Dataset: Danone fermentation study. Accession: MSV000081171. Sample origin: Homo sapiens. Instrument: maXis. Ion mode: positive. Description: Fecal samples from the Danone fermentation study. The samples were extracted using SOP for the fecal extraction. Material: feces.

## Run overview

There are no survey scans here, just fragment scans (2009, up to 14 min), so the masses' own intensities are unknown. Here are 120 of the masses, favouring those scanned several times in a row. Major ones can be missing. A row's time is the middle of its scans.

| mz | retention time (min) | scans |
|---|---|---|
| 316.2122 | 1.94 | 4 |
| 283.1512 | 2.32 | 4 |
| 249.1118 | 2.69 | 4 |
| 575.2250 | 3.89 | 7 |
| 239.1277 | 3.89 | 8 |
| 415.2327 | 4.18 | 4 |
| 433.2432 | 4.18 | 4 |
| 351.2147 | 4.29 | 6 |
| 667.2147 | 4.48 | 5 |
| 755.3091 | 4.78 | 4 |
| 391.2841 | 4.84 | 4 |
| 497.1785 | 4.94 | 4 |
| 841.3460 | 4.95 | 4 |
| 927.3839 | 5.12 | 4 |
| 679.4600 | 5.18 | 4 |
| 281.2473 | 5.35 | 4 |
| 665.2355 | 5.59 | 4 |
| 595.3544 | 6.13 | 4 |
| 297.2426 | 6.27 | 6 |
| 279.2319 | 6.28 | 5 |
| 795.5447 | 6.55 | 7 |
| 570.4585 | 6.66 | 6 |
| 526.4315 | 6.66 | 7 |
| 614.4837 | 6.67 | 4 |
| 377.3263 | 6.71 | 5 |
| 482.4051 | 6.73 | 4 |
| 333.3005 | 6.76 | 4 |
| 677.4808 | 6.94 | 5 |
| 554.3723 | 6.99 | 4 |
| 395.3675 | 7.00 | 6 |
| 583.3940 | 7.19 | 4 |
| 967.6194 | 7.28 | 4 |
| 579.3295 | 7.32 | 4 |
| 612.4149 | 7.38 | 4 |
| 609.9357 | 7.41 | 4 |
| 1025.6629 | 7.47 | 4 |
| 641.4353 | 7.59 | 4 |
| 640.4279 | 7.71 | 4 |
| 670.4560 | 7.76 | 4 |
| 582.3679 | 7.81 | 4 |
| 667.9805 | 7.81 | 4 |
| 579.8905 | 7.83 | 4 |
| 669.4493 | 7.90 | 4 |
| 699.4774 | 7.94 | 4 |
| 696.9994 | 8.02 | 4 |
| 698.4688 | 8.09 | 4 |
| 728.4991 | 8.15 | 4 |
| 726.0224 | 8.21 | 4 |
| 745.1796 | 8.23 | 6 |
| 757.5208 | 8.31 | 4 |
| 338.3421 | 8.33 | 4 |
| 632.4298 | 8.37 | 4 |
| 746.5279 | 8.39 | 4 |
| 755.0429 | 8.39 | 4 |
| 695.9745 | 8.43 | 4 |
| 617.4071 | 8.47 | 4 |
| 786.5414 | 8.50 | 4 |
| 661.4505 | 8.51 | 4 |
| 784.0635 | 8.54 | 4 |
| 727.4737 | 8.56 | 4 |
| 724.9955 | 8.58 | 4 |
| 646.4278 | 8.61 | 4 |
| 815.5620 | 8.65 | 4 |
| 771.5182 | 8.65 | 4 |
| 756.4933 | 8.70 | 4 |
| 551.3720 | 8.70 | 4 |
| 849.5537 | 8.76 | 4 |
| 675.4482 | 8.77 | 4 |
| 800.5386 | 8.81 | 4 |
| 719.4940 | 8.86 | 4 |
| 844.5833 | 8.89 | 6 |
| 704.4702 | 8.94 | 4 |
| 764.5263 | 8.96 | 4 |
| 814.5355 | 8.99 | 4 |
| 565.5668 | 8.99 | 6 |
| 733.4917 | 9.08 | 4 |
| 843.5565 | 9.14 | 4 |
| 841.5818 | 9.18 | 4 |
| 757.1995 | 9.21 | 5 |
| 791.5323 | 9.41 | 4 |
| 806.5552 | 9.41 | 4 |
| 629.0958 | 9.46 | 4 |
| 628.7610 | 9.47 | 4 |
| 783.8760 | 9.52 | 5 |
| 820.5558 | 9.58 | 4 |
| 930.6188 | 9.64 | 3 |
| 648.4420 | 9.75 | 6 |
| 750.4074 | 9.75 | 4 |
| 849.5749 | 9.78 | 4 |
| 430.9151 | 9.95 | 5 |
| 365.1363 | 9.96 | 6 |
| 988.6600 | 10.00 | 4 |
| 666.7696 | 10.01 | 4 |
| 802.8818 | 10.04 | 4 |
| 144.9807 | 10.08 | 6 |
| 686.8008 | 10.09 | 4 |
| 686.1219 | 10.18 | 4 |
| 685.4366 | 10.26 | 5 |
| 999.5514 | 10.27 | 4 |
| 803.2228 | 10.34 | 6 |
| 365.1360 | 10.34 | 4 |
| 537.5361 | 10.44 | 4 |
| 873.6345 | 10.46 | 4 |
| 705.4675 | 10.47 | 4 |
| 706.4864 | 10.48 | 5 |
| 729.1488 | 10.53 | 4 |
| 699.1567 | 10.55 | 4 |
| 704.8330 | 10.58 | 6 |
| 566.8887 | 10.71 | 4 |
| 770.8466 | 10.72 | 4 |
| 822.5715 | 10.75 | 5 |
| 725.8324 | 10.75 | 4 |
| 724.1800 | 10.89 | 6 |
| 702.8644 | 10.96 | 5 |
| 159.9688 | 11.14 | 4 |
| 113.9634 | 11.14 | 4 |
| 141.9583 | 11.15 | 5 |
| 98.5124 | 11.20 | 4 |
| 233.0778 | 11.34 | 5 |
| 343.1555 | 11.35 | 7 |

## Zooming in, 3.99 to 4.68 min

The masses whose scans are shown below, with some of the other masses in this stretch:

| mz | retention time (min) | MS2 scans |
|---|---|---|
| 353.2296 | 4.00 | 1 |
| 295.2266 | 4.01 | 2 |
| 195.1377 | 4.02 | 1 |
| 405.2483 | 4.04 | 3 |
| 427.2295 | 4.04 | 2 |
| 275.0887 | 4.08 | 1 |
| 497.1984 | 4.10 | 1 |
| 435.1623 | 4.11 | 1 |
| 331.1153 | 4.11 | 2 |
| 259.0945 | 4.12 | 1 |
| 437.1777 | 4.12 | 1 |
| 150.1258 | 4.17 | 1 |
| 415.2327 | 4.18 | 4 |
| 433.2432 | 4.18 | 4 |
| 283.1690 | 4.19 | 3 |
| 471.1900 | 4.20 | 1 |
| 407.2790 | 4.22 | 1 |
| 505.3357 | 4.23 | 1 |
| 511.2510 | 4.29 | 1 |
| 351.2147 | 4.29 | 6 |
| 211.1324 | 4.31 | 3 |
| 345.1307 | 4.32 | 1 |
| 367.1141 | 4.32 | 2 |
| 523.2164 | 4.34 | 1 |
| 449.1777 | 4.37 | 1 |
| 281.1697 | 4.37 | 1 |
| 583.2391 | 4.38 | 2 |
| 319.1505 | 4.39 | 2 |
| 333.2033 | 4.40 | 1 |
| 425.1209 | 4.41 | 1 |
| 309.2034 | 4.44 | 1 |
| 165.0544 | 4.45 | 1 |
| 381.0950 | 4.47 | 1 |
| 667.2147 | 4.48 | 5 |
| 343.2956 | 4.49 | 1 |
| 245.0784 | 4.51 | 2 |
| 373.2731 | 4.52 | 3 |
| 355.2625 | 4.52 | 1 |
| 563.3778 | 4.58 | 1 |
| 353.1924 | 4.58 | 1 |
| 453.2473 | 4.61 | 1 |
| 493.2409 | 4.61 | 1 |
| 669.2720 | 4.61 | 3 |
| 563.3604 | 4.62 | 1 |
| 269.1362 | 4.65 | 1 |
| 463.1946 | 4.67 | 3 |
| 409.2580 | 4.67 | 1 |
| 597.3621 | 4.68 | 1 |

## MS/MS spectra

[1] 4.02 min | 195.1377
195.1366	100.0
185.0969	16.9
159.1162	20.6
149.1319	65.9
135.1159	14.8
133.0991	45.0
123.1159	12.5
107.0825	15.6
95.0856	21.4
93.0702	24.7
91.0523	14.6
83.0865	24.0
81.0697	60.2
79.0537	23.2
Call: Ion formula C12H19O2+; adduct and structure open.

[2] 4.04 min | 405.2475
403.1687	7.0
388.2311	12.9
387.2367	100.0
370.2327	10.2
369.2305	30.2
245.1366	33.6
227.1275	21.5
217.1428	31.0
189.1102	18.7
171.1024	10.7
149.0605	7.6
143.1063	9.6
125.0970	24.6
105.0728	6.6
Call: Ion formula probably C20H37O8+. A better scan would help confirm this.
Fragment ions: 143.1063 C8H15O2+; 217.1428 C11H21O4+; 227.1275 C12H19O4+; 245.1366 C12H21O5+; 387.2367 C20H35O7+ loss of H2O

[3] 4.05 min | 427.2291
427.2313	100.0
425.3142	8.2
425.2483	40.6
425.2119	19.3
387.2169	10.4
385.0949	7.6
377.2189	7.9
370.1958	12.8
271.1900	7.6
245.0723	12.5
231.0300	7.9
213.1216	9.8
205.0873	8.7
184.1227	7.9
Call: Ion formula C20H36NaO8+; adduct and structure open. This ion alone may not settle the call.

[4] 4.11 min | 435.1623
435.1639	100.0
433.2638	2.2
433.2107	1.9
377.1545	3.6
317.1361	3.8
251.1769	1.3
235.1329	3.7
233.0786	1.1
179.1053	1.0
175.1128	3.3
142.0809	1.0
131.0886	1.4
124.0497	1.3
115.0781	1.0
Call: Ion formula probably C20H28NaO9+.

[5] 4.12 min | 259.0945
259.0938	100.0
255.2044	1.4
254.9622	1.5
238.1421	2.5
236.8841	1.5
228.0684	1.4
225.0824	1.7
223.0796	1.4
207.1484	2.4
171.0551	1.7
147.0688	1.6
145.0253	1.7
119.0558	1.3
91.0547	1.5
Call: Ion formula probably C13H16NaO4+. A better scan would help confirm this.

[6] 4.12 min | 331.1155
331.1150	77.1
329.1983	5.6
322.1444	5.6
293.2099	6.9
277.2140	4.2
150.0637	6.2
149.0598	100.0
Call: Ion formula probably C16H20NaO6+. A better scan would help confirm this.
Fragment ions: 149.0598 C9H9O2+; 331.1150 C16H20NaO6+ precursor

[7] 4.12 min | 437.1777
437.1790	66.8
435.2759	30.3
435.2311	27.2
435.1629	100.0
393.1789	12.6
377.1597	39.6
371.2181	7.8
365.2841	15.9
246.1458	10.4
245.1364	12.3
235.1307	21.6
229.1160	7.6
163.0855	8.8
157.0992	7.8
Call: Ion formula probably C20H30NaO9+.

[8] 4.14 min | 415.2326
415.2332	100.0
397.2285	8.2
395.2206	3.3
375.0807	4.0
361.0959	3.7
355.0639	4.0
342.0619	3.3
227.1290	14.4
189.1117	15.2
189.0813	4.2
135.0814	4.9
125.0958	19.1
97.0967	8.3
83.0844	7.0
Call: Ion formula C21H35O8+; adduct and structure open. A better scan would help confirm this.

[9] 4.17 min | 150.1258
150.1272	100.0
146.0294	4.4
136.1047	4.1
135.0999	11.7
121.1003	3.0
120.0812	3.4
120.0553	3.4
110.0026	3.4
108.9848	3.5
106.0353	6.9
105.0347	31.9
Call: Fragments with one fitting formula: 121.1003 C9H13+.

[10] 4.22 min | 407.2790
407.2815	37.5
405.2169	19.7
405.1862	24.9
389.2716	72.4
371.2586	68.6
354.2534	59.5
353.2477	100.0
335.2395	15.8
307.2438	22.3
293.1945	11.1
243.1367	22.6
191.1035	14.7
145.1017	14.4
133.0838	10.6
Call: Likely formula C24H38O5 ([M+H]+, ion C24H39O5+).

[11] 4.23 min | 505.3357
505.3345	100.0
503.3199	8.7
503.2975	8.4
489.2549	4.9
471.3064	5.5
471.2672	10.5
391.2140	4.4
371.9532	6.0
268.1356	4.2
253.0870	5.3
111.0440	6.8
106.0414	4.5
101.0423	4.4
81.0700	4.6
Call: Ion formula probably C24H50NaO9+. This ion alone may not settle the call.

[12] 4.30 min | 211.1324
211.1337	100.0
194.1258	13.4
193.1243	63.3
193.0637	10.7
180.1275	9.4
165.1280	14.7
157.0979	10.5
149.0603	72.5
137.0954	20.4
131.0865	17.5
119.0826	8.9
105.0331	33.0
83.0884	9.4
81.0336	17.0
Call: Likely formula C12H18O3 ([M+H]+, ion C12H19O3+).

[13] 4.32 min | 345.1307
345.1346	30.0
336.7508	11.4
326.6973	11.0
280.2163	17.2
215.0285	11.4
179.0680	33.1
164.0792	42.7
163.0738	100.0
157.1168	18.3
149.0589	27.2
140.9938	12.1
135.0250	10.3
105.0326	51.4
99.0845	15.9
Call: Ion formula probably C17H22NaO6+.

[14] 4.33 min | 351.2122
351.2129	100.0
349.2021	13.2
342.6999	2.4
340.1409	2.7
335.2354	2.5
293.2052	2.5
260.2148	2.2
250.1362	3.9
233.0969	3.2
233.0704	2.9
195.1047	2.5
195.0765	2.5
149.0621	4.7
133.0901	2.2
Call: Ion formula probably C18H32NaO5+. This ion alone may not settle the call.

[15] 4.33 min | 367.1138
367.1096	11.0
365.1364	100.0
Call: Ion formula probably C19H20NaO6+. A better scan would help confirm this. Much of the strong signal is not assigned to this ion.

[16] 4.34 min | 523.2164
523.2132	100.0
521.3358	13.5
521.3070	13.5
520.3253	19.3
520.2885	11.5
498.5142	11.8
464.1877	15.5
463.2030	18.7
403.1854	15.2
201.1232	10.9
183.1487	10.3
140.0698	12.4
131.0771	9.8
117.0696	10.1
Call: Ion formula probably C24H36NaO11+. A better scan would help confirm this. Much of the strong signal is not assigned to this ion.

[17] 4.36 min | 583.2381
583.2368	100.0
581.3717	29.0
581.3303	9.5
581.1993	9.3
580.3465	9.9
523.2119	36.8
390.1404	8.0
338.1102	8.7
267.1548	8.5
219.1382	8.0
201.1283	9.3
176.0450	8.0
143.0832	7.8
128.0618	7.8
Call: Ion formula C26H40NaO13+; adduct and structure open. A better scan would help confirm this.

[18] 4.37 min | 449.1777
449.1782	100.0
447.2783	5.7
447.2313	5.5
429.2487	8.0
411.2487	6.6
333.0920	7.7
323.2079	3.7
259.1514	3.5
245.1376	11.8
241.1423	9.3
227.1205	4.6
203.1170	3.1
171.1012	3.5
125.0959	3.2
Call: Ion formula probably C21H30NaO9+. A better scan would help confirm this.

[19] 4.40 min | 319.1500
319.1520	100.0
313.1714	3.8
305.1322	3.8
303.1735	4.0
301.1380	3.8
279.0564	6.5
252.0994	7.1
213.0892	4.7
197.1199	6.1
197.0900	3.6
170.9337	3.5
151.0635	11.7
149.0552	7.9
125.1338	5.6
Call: Ion formula probably C16H24NaO5+. A better scan would help confirm this.

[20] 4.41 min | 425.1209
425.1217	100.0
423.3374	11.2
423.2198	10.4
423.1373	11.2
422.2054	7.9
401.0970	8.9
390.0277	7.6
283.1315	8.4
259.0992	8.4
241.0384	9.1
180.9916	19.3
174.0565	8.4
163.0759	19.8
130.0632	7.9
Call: Ion formula probably C21H22NaO8+. A better scan would help confirm this.

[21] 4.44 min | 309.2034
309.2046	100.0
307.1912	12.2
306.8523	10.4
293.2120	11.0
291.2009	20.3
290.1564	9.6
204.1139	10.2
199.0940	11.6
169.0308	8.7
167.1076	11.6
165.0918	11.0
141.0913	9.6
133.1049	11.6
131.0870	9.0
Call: Fragments with one fitting formula: 141.0913 C8H13O2+.

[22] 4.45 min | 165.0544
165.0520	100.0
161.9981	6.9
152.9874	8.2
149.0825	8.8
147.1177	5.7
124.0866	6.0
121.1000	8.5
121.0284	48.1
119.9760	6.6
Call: Ranked ion formulas (unconfirmed): C9H9O3+ 0.26.

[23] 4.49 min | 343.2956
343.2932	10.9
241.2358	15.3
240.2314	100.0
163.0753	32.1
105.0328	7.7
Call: Ion formula probably C19H39N2O3+. A better scan would help confirm this.
Fragment ions: 105.0328 C7H5O+; 163.0753 C10H11O2+; 240.2314 C15H30NO+; 343.2932 C19H39N2O3+ precursor

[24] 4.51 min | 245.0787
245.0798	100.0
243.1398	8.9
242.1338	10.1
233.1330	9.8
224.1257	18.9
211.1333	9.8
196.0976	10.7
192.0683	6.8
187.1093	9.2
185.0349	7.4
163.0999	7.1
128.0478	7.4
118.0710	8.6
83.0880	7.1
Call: Ion formula probably C12H14NaO4+. A better scan would help confirm this.

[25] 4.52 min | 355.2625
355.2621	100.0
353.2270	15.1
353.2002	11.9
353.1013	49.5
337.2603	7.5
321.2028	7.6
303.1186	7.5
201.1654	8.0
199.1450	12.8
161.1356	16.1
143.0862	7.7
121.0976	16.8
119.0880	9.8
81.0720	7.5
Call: Ion formula C24H35O2+; adduct and structure open. A better scan would help confirm this. Much of the strong signal is not assigned to this ion.

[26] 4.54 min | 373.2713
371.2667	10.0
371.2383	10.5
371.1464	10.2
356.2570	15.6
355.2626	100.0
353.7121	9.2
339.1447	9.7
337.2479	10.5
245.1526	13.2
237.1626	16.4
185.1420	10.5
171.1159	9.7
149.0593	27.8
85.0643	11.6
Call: Likely formula C24H36O3 ([M+H]+, ion C24H37O3+). A better scan would help confirm this.
Fragment ions: 85.0643 C5H9O+; 149.0593 C9H9O2+; 171.1159 C13H15+; 245.1526 C16H21O2+; 355.2626 C24H35O2+ loss of H2O

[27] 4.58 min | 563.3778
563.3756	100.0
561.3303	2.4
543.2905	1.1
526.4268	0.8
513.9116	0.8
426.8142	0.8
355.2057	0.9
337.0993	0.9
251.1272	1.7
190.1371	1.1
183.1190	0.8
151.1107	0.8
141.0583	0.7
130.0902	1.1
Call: Ion formula probably C27H56NaO10+. This ion alone may not settle the call.

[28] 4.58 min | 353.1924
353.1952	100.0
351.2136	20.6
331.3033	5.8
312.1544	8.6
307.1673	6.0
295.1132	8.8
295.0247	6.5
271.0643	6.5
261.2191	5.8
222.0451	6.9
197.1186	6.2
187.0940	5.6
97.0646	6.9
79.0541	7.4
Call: Ion formula probably C17H30NaO6+. This ion alone may not settle the call.

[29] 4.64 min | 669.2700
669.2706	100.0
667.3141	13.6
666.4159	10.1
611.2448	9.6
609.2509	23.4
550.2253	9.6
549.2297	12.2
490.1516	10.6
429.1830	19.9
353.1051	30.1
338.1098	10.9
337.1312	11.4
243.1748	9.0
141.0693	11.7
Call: Ion formula probably C30H46NaO15+. A better scan would help confirm this.
Fragment ions: 141.0693 C11H9+; 243.1748 C17H23O+; 338.1098 C27H14+•; 353.1051 C11H22NaO11+; 609.2509 C28H42NaO13+ loss of C2H4O2; 669.2706 C30H46NaO15+ precursor

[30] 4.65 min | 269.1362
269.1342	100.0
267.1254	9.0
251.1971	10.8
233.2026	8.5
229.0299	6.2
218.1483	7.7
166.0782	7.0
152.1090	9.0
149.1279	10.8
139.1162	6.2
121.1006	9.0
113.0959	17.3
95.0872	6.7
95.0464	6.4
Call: Ion formula probably C12H22NaO5+. This ion alone may not settle the call.

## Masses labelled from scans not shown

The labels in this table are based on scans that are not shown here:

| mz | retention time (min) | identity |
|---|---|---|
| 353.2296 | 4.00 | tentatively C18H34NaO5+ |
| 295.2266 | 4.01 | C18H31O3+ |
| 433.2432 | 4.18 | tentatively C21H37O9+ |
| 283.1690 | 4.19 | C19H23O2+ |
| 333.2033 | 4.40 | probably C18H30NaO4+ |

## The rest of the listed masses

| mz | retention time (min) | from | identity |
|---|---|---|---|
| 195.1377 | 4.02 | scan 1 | probably C12H19O2+ |
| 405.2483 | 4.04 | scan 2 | tentatively C20H37O8+ |
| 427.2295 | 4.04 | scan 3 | probably C20H36NaO8+ |
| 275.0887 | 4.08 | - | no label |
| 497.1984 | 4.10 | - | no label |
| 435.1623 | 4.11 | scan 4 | tentatively C20H28NaO9+ |
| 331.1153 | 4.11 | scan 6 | tentatively C16H20NaO6+ |
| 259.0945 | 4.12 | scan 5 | tentatively C13H16NaO4+ |
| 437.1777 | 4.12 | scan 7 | tentatively C20H30NaO9+ |
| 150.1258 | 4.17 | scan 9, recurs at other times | no label (perhaps background, or a peak's tail) |
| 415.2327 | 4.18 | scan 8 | probably C21H35O8+ |
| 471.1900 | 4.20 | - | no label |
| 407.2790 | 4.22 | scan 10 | probably C24H38O5 [M+H]+ |
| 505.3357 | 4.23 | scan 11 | tentatively C24H50NaO9+ |
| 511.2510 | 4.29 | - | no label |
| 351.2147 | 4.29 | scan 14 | tentatively C18H32NaO5+ |
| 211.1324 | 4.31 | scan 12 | probably C12H18O3 [M+H]+ |
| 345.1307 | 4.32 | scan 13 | tentatively C17H22NaO6+ |
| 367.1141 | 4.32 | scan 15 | tentatively C19H20NaO6+ (the spectrum may be mixed) |
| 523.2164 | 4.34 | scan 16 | tentatively C24H36NaO11+ (the spectrum may be mixed) |
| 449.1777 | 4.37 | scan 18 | tentatively C21H30NaO9+ |
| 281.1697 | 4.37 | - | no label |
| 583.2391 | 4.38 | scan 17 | probably C26H40NaO13+ |
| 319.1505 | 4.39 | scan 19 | tentatively C16H24NaO5+ |
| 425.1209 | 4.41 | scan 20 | tentatively C21H22NaO8+ |
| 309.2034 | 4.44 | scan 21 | no label |
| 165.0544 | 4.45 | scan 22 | no label |
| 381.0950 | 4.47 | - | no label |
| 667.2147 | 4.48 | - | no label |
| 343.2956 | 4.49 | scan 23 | tentatively C19H39N2O3+ |
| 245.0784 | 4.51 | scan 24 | tentatively C12H14NaO4+ |
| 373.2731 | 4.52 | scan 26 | probably C24H36O3 [M+H]+ |
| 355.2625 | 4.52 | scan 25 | probably C24H35O2+ (the spectrum may be mixed) |
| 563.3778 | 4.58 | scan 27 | tentatively C27H56NaO10+ |
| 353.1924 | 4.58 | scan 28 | tentatively C17H30NaO6+ |
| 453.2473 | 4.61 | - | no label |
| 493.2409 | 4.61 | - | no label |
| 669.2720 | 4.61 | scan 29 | tentatively C30H46NaO15+ |
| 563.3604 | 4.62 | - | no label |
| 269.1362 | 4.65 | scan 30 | tentatively C12H22NaO5+ |
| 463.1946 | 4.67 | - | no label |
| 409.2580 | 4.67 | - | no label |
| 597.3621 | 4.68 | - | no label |